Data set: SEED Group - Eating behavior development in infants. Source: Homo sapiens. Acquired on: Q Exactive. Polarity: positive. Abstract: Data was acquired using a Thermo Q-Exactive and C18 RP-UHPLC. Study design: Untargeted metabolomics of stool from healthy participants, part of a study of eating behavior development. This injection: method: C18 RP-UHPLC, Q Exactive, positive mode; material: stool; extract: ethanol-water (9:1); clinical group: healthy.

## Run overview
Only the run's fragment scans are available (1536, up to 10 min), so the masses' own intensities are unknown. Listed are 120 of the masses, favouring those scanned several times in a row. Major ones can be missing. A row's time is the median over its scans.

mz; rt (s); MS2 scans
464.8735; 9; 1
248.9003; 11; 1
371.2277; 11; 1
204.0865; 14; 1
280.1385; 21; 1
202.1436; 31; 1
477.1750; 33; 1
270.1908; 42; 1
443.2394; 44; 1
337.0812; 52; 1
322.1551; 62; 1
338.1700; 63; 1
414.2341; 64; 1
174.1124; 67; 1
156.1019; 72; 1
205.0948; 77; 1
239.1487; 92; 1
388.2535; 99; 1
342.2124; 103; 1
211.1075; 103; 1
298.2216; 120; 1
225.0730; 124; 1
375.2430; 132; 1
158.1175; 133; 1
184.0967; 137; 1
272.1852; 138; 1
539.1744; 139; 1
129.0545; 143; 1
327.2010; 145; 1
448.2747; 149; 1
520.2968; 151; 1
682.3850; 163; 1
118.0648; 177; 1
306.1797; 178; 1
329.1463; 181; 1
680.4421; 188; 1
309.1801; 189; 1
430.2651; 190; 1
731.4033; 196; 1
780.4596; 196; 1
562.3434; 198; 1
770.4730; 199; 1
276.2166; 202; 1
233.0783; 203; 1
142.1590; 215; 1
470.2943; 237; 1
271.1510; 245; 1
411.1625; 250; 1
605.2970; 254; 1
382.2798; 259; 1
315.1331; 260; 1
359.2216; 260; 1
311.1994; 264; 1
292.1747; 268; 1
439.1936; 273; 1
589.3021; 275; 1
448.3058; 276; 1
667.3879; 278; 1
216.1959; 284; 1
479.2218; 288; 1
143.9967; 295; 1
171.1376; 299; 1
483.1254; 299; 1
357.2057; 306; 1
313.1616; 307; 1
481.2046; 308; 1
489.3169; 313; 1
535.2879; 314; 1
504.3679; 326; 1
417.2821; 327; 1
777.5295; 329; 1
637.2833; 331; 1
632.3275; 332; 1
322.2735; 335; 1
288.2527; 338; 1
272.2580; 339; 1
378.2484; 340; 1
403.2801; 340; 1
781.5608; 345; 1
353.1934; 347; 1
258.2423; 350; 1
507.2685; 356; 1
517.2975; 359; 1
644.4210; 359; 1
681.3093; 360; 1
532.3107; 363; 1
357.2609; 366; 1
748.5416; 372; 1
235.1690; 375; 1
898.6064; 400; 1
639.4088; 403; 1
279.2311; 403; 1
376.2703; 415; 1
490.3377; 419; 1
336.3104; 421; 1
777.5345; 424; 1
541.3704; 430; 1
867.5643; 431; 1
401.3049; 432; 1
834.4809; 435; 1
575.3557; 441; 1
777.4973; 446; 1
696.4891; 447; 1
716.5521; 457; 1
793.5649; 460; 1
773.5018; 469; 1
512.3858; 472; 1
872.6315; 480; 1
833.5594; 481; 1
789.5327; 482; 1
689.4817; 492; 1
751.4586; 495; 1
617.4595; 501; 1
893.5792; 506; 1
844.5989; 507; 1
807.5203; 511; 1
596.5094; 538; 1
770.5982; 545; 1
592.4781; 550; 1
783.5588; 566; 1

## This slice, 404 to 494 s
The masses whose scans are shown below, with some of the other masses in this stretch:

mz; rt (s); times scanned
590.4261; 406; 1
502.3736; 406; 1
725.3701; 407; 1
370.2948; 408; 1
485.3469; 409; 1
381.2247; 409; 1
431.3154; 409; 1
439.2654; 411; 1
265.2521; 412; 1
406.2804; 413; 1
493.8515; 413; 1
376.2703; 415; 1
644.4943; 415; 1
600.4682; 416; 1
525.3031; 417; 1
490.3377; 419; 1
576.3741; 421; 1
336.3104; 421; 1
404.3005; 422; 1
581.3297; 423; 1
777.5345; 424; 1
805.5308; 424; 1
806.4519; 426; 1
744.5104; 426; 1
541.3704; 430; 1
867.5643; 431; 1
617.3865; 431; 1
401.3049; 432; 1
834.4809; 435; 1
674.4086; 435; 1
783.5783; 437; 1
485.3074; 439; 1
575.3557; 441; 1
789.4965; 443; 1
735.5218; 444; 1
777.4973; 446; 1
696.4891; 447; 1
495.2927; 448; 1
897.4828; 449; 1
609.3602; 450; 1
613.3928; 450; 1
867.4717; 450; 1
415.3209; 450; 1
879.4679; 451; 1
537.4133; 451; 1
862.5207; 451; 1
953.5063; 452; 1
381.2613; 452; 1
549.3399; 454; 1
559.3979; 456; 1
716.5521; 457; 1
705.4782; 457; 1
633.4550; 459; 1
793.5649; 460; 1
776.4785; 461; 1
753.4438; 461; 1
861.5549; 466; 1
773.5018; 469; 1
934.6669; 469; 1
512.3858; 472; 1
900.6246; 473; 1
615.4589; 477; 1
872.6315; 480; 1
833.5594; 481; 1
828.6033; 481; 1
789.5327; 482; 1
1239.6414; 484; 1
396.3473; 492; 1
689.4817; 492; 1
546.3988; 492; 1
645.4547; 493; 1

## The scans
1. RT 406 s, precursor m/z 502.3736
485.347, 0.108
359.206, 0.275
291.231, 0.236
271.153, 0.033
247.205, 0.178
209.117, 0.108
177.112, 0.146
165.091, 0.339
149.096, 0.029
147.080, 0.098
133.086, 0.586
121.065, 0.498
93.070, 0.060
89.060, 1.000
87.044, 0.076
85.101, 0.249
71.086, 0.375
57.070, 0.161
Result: The ion is C27H52NO7+.
Fragment ions:
  57.070 C4H9+
  71.086 C5H11+
  85.101 C6H13+
  87.044 C4H7O2+
  93.070 C7H9+
  121.065 C8H9O+
  147.080 C10H11O+
  165.091 C10H13O2+
  209.117 C12H17O3+
  247.205 C17H27O+
  359.206 C18H31O7+ loss of C9H21N
  485.347 C27H49O7+ loss of NH3

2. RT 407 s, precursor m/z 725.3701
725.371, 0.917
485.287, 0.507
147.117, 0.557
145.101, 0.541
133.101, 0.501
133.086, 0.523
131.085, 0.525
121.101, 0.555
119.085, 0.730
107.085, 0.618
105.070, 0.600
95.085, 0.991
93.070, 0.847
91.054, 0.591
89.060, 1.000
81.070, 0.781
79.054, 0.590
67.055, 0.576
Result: Formula only (level 4): C37H56O14, [M+H]+.
Fragment ions:
  67.055 C5H7+
  79.054 C6H7+
  81.070 C6H9+
  89.060 C4H9O2+
  91.054 C7H7+
  93.070 C7H9+
  95.085 C7H11+
  105.070 C8H9+
  107.085 C8H11+
  119.085 C9H11+
  121.101 C9H13+
  131.085 C10H11+
  145.101 C11H13+
  147.117 C11H15+
  725.371 precursor

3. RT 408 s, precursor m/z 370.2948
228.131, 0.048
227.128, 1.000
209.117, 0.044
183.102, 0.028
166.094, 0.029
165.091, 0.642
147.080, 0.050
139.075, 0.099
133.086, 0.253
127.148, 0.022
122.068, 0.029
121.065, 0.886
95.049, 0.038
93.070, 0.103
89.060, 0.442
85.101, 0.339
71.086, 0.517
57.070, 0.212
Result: Ion C21H40NO4+, likely [M+NH4]+ of C21H36O4; structure open. Likely class: Phenol ethers.
Candidates for C21H36O4 [M+NH4]+, with the chance of each:
  CCCCCCC(C)(C)c1ccc(OCCOCCOCCO)cc1 (0.29)
  none of these (0.71)
Fragment ions:
  57.070 C4H9+
  71.086 C5H11+
  85.101 C6H13+
  93.070 C7H9+
  121.065 C8H9O+
  139.075 C8H11O2+
  147.080 C10H11O+
  165.091 C10H13O2+
  227.128 C12H19O4+ loss of C9H21N

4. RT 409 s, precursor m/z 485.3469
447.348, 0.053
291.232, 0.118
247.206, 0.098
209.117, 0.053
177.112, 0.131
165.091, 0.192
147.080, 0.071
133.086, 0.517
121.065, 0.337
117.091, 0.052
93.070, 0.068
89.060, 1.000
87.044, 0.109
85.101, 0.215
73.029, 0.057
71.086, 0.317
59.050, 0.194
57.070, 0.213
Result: Tentatively CCCCCCCCCc1ccc(OCCOCCOCCOCCOCCOCCO)cc1 or a related isomer (C27H48O7, [M+H]+).
Candidates for C27H48O7 [M+H]+, with the chance of each:
  CCCCCCCCCc1ccc(OCCOCCOCCOCCOCCOCCO)cc1 (0.32)
  CCCCCCC(C)(C)c1ccc(OCCOCCOCCOCCOCCOCCO)cc1 (0.12)
  CCC(C)CCC(CC)c1ccc(OCCOCCOCCOCCOCCOCCO)cc1 (0.04)
  none of these (0.52)
Fragment ions:
  57.070 C4H9+
  59.050 C3H7O+
  71.086 C5H11+
  73.029 C3H5O2+
  85.101 C6H13+
  87.044 C4H7O2+
  93.070 C7H9+
  117.091 C6H13O2+
  121.065 C8H9O+
  147.080 C10H11O+
  165.091 C10H13O2+
  209.117 C12H17O3+
  247.206 C17H27O+
  291.232 C19H31O2+ loss of C8H18O5

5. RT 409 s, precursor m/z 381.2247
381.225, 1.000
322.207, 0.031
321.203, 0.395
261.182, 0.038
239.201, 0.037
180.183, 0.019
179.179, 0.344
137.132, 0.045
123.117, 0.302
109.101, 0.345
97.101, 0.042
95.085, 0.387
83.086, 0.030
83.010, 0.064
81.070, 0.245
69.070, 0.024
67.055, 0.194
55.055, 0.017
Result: Ion C19H34NaO6+, likely [M+Na]+ of C19H34O6; structure open.
Candidates for C19H34O6 [M+Na]+, with the chance of each:
  CCCCCCCCCCC(OC(C)=O)C(COC(C)=O)OC(C)=O (in silico) (0.10)
  (8,10-diacetyloxy-5,7,9-trimethyldecyl) acetate, CC(=O)OCCCCC(C)CC(C)C(OC(C)=O)C(C)COC(C)=O (0.07)
  2,2-bis(acetyloxymethyl)undecyl acetate, CCCCCCCCCC(COC(C)=O)(COC(C)=O)COC(C)=O (0.03)
  none of these (0.80)
Fragment ions:
  55.055 C4H7+
  67.055 C5H7+
  69.070 C5H9+
  81.070 C6H9+
  83.010 C2H4NaO2+
  83.086 C6H11+
  95.085 C7H11+
  97.101 C7H13+
  109.101 C8H13+
  123.117 C9H15+
  137.132 C10H17+
  179.179 C13H23+
  239.201 C15H27O2+ loss of C4H7NaO4
  261.182 C15H26NaO2+ loss of C4H8O4
  321.203 C17H30NaO4+ loss of C2H4O2
  381.225 precursor

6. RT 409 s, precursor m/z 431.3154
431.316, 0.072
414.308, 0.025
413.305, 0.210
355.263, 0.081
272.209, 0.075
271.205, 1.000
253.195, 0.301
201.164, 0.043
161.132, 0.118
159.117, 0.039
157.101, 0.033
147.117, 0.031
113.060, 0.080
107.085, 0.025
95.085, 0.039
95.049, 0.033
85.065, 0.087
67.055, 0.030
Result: The ion is C27H43O4+. Likely class: Steroids and steroid derivatives.
Fragment ions:
  85.065 C5H9O+
  113.060 C6H9O2+
  161.132 C12H17+
  201.164 C15H21+
  253.195 C19H25+ loss of C8H18O4
  271.205 C19H27O+ loss of C8H16O3
  355.263 C24H35O2+ loss of C3H8O2
  413.305 C27H41O3+ loss of H2O
  431.316 precursor

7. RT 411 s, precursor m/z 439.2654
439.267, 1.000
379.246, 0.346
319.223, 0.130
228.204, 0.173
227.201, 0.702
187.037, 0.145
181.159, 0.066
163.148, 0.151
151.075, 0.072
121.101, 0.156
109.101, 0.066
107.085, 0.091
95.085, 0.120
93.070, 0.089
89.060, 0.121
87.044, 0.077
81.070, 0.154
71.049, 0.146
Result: Ion C22H40NaO7+, likely [M+Na]+ of C22H40O7; structure open.
Fragment ions:
  71.049 C4H7O+
  81.070 C6H9+
  87.044 C4H7O2+
  89.060 C4H9O2+
  93.070 C7H9+
  95.085 C7H11+
  107.085 C8H11+
  109.101 C8H13+
  121.101 C9H13+
  151.075 C9H11O2+
  163.148 C12H19+
  181.159 C12H21O+
  227.201 C14H27O2+
  319.223 C18H32NaO3+ loss of C4H8O4
  379.246 C20H36NaO5+ loss of C2H4O2
  439.267 precursor

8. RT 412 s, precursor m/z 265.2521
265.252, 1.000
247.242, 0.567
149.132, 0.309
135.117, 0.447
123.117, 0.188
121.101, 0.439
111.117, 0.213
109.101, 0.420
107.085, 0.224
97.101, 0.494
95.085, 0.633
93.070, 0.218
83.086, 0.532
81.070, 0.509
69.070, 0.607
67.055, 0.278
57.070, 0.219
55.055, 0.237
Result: The ion is C18H33O+.
Fragment ions:
  55.055 C4H7+
  57.070 C4H9+
  67.055 C5H7+ loss of C13H26O
  69.070 C5H9+ loss of C13H24O
  81.070 C6H9+ loss of C12H24O
  83.086 C6H11+ loss of C12H22O
  93.070 C7H9+ loss of C11H24O
  95.085 C7H11+ loss of C11H22O
  97.101 C7H13+ loss of C11H20O
  107.085 C8H11+ loss of C10H22O
  109.101 C8H13+ loss of C10H20O
  111.117 C8H15+ loss of C10H18O
  121.101 C9H13+ loss of C9H20O
  123.117 C9H15+ loss of C9H18O
  135.117 C10H15+ loss of C8H18O
  149.132 C11H17+ loss of C7H16O
  247.242 C18H31+ loss of H2O
  265.252 precursor

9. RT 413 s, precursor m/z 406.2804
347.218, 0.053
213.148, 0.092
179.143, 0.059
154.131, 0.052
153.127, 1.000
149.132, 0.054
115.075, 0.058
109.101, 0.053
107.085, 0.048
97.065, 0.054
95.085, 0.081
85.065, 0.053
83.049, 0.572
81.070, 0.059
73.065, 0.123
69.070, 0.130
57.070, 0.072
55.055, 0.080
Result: Ion C20H40NO7+, likely [M+NH4]+ of C20H36O7; structure open.
Fragment ions:
  55.055 C4H7+
  57.070 C4H9+
  69.070 C5H9+
  73.065 C4H9O+
  81.070 C6H9+
  83.049 C5H7O+
  85.065 C5H9O+
  95.085 C7H11+
  97.065 C6H9O+
  107.085 C8H11+
  109.101 C8H13+
  115.075 C6H11O2+
  149.132 C11H17+
  153.127 C10H17O+
  179.143 C12H19O+
  213.148 C12H21O3+ loss of C8H19NO4

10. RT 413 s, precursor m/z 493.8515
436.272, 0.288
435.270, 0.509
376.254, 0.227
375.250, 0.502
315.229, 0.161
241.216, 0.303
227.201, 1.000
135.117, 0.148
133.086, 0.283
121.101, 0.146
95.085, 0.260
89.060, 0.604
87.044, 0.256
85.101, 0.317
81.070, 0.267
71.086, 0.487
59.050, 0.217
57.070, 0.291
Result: Fragments with one fitting formula: 135.117 C10H15+, 121.101 C9H13+, 95.085 C7H11+, 89.060 C4H9O2+, 87.044 C4H7O2+, 85.101 C6H13+, 81.070 C6H9+, 71.086 C5H11+, 59.050 C3H7O+, 57.070 C4H9+. Often a marker: 89.060 (polyethylene glycol unit); isomers are possible. Formula: undetermined. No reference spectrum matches.

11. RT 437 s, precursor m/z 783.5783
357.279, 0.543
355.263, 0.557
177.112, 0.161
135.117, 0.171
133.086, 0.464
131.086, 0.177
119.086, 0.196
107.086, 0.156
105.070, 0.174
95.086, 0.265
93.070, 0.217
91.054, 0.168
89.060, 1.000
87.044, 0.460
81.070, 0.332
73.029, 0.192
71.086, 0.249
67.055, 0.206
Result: Fragments with one fitting formula: 135.117 C10H15+, 131.086 C10H11+, 119.086 C9H11+, 107.086 C8H11+, 105.070 C8H9+, 95.086 C7H11+, 93.070 C7H9+, 91.054 C7H7+, 89.060 C4H9O2+, 87.044 C4H7O2+, 81.070 C6H9+, 73.029 C3H5O2+, 71.086 C5H11+, 67.055 C5H7+. Often a marker: 91.054 (benzyl or tropylium), 89.060 (polyethylene glycol unit); isomers are possible. Formula: undetermined. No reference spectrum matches.

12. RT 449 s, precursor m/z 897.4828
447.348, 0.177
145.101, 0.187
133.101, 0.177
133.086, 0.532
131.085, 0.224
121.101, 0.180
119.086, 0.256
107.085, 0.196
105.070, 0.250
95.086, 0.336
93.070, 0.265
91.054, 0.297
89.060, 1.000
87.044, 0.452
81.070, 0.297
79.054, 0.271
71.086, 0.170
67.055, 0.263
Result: Fragments with one fitting formula: 145.101 C11H13+, 131.085 C10H11+, 121.101 C9H13+, 119.086 C9H11+, 107.085 C8H11+, 105.070 C8H9+, 95.086 C7H11+, 93.070 C7H9+, 91.054 C7H7+, 89.060 C4H9O2+, 87.044 C4H7O2+, 81.070 C6H9+, 79.054 C6H7+, 71.086 C5H11+, 67.055 C5H7+. Often a marker: 91.054 (benzyl or tropylium), 89.060 (polyethylene glycol unit); isomers are possible. Formula: undetermined. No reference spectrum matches.

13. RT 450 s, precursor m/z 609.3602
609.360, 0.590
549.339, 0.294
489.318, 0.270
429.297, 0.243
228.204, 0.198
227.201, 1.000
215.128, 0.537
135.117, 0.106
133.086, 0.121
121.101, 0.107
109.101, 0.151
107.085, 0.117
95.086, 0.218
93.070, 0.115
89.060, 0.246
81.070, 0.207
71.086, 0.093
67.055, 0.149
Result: Neutral losses: C2H4O2 to 549.339, C6H12O6 to 429.297. Fragments with one fitting formula: 135.117 C10H15+, 121.101 C9H13+, 109.101 C8H13+, 107.085 C8H11+, 95.086 C7H11+, 93.070 C7H9+, 89.060 C4H9O2+, 81.070 C6H9+, 71.086 C5H11+, 67.055 C5H7+. Often a marker: 89.060 (polyethylene glycol unit); isomers are possible. Candidate ion formulas, none certain: C31H54NaO10+ 0.10. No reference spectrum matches.

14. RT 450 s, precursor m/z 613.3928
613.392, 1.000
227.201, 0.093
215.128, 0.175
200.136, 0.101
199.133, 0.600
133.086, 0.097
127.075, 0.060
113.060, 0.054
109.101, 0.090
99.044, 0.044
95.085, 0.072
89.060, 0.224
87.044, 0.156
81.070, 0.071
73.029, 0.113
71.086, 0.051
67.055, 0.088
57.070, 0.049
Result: Candidate ion formulas, none certain: C33H57O10+ 0.51. If right, neutral C33H56O10, [M+H]+. Assuming C33H57O10+: peaks explained: 227.201 C14H27O2+, 215.128 C11H19O4+, 199.133 C11H19O3+, 127.075 C7H11O2+, 113.060 C6H9O2+, 109.101 C8H13+, 99.044 C5H7O2+, 95.085 C7H11+, 89.060 C4H9O2+, 87.044 C4H7O2+, 81.070 C6H9+, 73.029 C3H5O2+, 71.086 C5H11+, 67.055 C5H7+, 57.070 C4H9+. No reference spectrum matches.

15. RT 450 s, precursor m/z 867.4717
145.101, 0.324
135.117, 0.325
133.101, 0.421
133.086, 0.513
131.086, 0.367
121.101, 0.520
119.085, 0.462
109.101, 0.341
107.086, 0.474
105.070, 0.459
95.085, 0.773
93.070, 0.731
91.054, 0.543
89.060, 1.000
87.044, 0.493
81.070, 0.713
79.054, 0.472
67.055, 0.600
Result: Ion formula probably C43H72NaO16+. This ion alone may not settle the call.
Fragment ions:
  67.055 C5H7+
  79.054 C6H7+
  81.070 C6H9+
  87.044 C4H7O2+
  89.060 C4H9O2+
  91.054 C7H7+
  93.070 C7H9+
  95.085 C7H11+
  105.070 C8H9+
  107.086 C8H11+
  109.101 C8H13+
  119.085 C9H11+
  121.101 C9H13+
  131.086 C10H11+
  135.117 C10H15+
  145.101 C11H13+

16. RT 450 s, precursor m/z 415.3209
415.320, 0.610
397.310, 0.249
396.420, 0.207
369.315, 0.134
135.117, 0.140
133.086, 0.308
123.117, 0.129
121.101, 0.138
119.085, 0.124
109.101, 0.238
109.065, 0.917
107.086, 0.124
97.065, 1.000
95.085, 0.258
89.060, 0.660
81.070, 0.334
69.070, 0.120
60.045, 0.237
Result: Tentatively Delta4-dafachronate, CC(CCCC(C)C1CCC2C3CCC4=CC(=O)CCC4(C)C3CCC12C)C(=O)O or a related isomer (C27H42O3, [M+H]+).
Candidates for C27H42O3 [M+H]+, with the chance of each:
  Delta4-dafachronate, CC(CCCC(C)C1CCC2C3CCC4=CC(=O)CCC4(C)C3CCC12C)C(=O)O (0.31)
  CC(C)CCCC(C(=O)O)C1CCC2C3CCC4=CC(=O)CCC4(C)C3CCC12C (in silico) (0.05)
  none of these (0.64)
Fragment ions:
  69.070 C5H9+
  81.070 C6H9+
  95.085 C7H11+
  97.065 C6H9O+
  107.086 C8H11+
  109.065 C7H9O+
  109.101 C8H13+
  119.085 C9H11+
  121.101 C9H13+
  123.117 C9H15+
  135.117 C10H15+
  369.315 C26H41O+ loss of CH2O2
  397.310 C27H41O2+ loss of H2O
  415.320 precursor

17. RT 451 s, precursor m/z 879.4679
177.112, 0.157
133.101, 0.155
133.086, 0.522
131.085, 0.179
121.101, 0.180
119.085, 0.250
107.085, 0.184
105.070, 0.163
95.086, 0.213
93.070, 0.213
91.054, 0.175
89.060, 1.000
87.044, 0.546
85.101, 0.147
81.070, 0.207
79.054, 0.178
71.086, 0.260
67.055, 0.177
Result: Fragments with one fitting formula: 131.085 C10H11+, 121.101 C9H13+, 119.085 C9H11+, 107.085 C8H11+, 105.070 C8H9+, 95.086 C7H11+, 93.070 C7H9+, 91.054 C7H7+, 89.060 C4H9O2+, 87.044 C4H7O2+, 85.101 C6H13+, 81.070 C6H9+, 79.054 C6H7+, 71.086 C5H11+, 67.055 C5H7+. Often a marker: 91.054 (benzyl or tropylium), 89.060 (polyethylene glycol unit); isomers are possible. Formula: undetermined. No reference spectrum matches.

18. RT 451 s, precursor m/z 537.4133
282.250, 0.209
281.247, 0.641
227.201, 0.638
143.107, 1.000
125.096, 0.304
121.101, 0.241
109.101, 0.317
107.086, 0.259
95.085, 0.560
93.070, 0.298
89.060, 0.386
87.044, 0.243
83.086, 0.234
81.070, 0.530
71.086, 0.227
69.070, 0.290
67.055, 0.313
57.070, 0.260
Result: Ion formula probably C32H57O6+.
Fragment ions:
  57.070 C4H9+
  67.055 C5H7+
  69.070 C5H9+
  71.086 C5H11+
  81.070 C6H9+
  83.086 C6H11+
  87.044 C4H7O2+
  93.070 C7H9+
  95.085 C7H11+
  107.086 C8H11+
  109.101 C8H13+
  121.101 C9H13+
  125.096 C8H13O+
  143.107 C8H15O2+
  227.201 C14H27O2+
  281.247 C18H33O2+

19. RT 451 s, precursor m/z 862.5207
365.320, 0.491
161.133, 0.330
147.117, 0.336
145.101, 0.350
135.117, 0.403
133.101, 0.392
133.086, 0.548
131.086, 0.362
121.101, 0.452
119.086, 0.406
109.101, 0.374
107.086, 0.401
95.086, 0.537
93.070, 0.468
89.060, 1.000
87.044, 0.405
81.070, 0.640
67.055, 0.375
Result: Ion formula probably C43H76NO16+. This scan alone may not settle the call.
Fragment ions:
  67.055 C5H7+
  81.070 C6H9+
  87.044 C4H7O2+
  89.060 C4H9O2+
  93.070 C7H9+
  95.086 C7H11+
  107.086 C8H11+
  109.101 C8H13+
  119.086 C9H11+
  121.101 C9H13+
  131.086 C10H11+
  135.117 C10H15+
  145.101 C11H13+
  147.117 C11H15+
  161.133 C12H17+
  365.320 C27H41+

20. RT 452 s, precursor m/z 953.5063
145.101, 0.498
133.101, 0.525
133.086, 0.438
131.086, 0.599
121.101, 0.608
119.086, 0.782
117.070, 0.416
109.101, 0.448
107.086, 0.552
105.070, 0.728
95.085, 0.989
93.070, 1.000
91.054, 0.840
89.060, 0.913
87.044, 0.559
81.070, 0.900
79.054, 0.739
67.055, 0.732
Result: Ion C47H78NaO18+, likely [M+Na]+ of C47H78O18; structure open. This ion alone may not settle the call.
Fragment ions:
  67.055 C5H7+
  79.054 C6H7+
  81.070 C6H9+
  87.044 C4H7O2+
  89.060 C4H9O2+
  91.054 C7H7+
  93.070 C7H9+
  95.085 C7H11+
  105.070 C8H9+
  107.086 C8H11+
  109.101 C8H13+
  117.070 C9H9+
  119.086 C9H11+
  121.101 C9H13+
  131.086 C10H11+
  145.101 C11H13+

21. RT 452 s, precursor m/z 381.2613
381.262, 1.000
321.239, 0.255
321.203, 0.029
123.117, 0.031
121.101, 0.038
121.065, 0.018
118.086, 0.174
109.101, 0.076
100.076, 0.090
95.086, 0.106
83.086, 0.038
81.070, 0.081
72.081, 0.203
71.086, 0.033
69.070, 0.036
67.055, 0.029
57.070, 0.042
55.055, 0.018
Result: Ion C20H38NaO5+, likely [M+Na]+ of C20H38O5; structure open. This scan alone may not settle the call.
Fragment ions:
  55.055 C4H7+
  57.070 C4H9+
  67.055 C5H7+
  69.070 C5H9+
  71.086 C5H11+
  81.070 C6H9+
  83.086 C6H11+
  95.086 C7H11+
  109.101 C8H13+
  121.065 C8H9O+
  121.101 C9H13+
  123.117 C9H15+
  321.203 C17H30NaO4+ loss of C3H8O
  321.239 C18H34NaO3+ loss of C2H4O2
  381.262 precursor

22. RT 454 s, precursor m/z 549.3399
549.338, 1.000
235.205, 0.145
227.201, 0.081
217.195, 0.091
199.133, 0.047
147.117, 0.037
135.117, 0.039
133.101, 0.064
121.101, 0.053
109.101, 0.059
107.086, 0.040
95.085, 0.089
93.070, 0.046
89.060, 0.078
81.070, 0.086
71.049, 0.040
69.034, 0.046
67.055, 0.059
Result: Ion formula probably C29H50NaO8+. This ion alone may not settle the call.
Fragment ions:
  67.055 C5H7+
  69.034 C4H5O+
  71.049 C4H7O+
  81.070 C6H9+
  93.070 C7H9+
  95.085 C7H11+
  107.086 C8H11+
  109.101 C8H13+
  121.101 C9H13+
  135.117 C10H15+
  147.117 C11H15+
  199.133 C11H19O3+
  217.195 C16H25+
  227.201 C14H27O2+
  235.205 C16H27O+
  549.338 precursor

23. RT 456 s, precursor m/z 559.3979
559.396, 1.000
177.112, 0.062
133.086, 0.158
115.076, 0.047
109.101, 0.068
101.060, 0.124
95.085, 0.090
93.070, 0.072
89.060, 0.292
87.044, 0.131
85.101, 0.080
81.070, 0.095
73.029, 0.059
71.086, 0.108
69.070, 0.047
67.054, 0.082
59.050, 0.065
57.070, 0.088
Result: Fragments with one fitting formula: 115.076 C6H11O2+, 109.101 C8H13+, 95.085 C7H11+, 93.070 C7H9+, 89.060 C4H9O2+, 87.044 C4H7O2+, 85.101 C6H13+, 81.070 C6H9+, 73.029 C3H5O2+, 71.086 C5H11+, 69.070 C5H9+, 67.054 C5H7+, 59.050 C3H7O+, 57.070 C4H9+. Often a marker: 89.060 (polyethylene glycol unit); isomers are possible. Formula: undetermined. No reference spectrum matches.

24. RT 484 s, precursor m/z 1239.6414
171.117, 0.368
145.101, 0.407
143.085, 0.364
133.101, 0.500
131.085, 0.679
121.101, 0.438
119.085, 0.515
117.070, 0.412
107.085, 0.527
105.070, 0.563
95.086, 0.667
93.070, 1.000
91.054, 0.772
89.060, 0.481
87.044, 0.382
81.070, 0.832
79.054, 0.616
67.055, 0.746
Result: Fragments with one fitting formula: 171.117 C13H15+, 145.101 C11H13+, 143.085 C11H11+, 131.085 C10H11+, 121.101 C9H13+, 119.085 C9H11+, 117.070 C9H9+, 107.085 C8H11+, 105.070 C8H9+, 95.086 C7H11+, 93.070 C7H9+, 91.054 C7H7+, 89.060 C4H9O2+, 87.044 C4H7O2+, 81.070 C6H9+, 79.054 C6H7+, 67.055 C5H7+. Often a marker: 91.054 (benzyl or tropylium), 89.060 (polyethylene glycol unit); isomers are possible. Formula: undetermined. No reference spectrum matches.

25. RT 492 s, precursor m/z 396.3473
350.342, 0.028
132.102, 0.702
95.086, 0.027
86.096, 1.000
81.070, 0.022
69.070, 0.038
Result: Ion C24H46NO3+, likely [M+H]+ of C24H45NO3; structure open.
Fragment ions:
  86.096 C5H12N+
  132.102 C6H14NO2+

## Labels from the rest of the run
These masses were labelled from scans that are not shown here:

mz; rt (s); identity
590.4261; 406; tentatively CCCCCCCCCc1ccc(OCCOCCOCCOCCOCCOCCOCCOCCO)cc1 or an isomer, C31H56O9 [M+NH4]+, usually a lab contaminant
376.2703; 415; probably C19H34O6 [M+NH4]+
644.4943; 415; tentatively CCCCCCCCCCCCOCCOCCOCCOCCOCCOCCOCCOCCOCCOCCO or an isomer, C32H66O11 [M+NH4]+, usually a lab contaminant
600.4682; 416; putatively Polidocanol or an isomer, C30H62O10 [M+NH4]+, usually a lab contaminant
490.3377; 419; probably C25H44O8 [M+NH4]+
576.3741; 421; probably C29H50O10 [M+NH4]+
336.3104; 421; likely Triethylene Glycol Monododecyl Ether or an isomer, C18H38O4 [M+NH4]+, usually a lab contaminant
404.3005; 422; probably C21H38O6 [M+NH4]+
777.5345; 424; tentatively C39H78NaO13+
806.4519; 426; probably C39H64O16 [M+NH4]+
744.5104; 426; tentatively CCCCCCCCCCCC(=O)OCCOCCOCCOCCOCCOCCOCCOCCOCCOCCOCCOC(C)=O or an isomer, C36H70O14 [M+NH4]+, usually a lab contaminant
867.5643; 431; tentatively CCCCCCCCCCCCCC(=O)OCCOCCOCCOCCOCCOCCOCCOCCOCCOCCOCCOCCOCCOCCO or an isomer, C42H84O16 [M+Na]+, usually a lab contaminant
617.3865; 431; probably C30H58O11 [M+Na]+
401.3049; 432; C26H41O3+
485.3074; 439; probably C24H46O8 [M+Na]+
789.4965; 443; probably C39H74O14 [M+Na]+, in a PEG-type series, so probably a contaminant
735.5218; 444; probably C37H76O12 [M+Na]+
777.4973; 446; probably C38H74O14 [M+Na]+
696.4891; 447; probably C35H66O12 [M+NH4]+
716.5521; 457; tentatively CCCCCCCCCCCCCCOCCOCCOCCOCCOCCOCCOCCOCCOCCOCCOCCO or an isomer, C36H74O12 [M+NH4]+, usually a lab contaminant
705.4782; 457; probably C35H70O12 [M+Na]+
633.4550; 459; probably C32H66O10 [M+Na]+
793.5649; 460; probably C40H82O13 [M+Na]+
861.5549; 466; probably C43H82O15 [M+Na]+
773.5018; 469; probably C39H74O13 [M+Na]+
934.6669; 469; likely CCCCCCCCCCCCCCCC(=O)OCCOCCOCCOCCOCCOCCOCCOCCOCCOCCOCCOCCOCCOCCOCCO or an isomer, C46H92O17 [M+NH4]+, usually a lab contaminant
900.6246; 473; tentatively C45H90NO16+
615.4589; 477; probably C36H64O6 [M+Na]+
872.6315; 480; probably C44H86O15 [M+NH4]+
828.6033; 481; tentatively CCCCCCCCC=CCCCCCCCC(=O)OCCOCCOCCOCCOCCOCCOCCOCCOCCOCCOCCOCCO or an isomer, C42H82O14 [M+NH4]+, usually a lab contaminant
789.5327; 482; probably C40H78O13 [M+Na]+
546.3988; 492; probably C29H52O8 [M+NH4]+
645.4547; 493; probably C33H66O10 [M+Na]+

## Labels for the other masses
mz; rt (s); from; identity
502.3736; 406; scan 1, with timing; probably [M+NH4]+ of the molecule that gives 485.3469 (tentatively CCCCCCCCCc1ccc(OCCOCCOCCOCCOCCOCCO)cc1 or an isomer), usually a lab contaminant
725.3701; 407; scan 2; probably C37H56O14 [M+H]+
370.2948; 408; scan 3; probably C21H36O4 [M+NH4]+, in a PEG-type series, so probably a contaminant
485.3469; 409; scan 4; tentatively CCCCCCCCCc1ccc(OCCOCCOCCOCCOCCOCCO)cc1 or an isomer, C27H48O7 [M+H]+, usually a lab contaminant
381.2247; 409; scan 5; probably C19H34O6 [M+Na]+
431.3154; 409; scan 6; C27H43O4+
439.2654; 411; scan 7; probably C22H40O7 [M+Na]+
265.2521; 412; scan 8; C18H33O+
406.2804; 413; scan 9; probably C20H36O7 [M+NH4]+
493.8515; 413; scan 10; no label
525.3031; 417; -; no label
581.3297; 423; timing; probably [M+Na]+ of the molecule that gives 576.3741 (C29H50O10)
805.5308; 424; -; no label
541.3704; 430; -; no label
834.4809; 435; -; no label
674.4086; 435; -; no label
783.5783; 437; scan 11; no label
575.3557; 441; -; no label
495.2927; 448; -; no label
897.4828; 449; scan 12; no label
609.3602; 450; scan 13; no label
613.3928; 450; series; probably an ethoxylated polymer, one of a series with steps of C2H4O
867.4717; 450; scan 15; tentatively C43H72NaO16+
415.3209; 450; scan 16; tentatively Delta4-dafachronate or an isomer, C27H42O3 [M+H]+
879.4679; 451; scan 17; no label
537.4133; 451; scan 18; tentatively C32H57O6+
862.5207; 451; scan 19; tentatively C43H76NO16+
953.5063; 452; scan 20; probably C47H78O18 [M+Na]+
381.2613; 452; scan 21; probably C20H38O5 [M+Na]+
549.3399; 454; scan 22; tentatively C29H50NaO8+
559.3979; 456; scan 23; no label
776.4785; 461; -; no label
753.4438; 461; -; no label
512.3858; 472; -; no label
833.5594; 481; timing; probably [M+Na]+ of the molecule that gives 828.6033 (C42H82O14), usually a lab contaminant
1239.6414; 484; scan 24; no label
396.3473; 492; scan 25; probably C24H45NO3 [M+H]+
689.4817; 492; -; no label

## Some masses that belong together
- At 409 s, 2 masses probably come from one molecule, tentatively CCCCCCCCCc1ccc(OCCOCCOCCOCCOCCOCCO)cc1 or an isomer (C27H48O7), usually a lab contaminant: 485.3469 [M+H]+ and 502.3736 [M+NH4]+.
- At 421 s, 2 masses probably come from one molecule, C29H50O10: 576.3741 [M+NH4]+ and 581.3297 [M+Na]+.
- At 481 s, 2 masses probably come from one molecule, tentatively CCCCCCCCC=CCCCCCCCC(=O)OCCOCCOCCOCCOCCOCCOCCOCCOCCOCCOCCOCCO or an isomer (C42H82O14), usually a lab contaminant: 828.6033 [M+NH4]+ and 833.5594 [M+Na]+.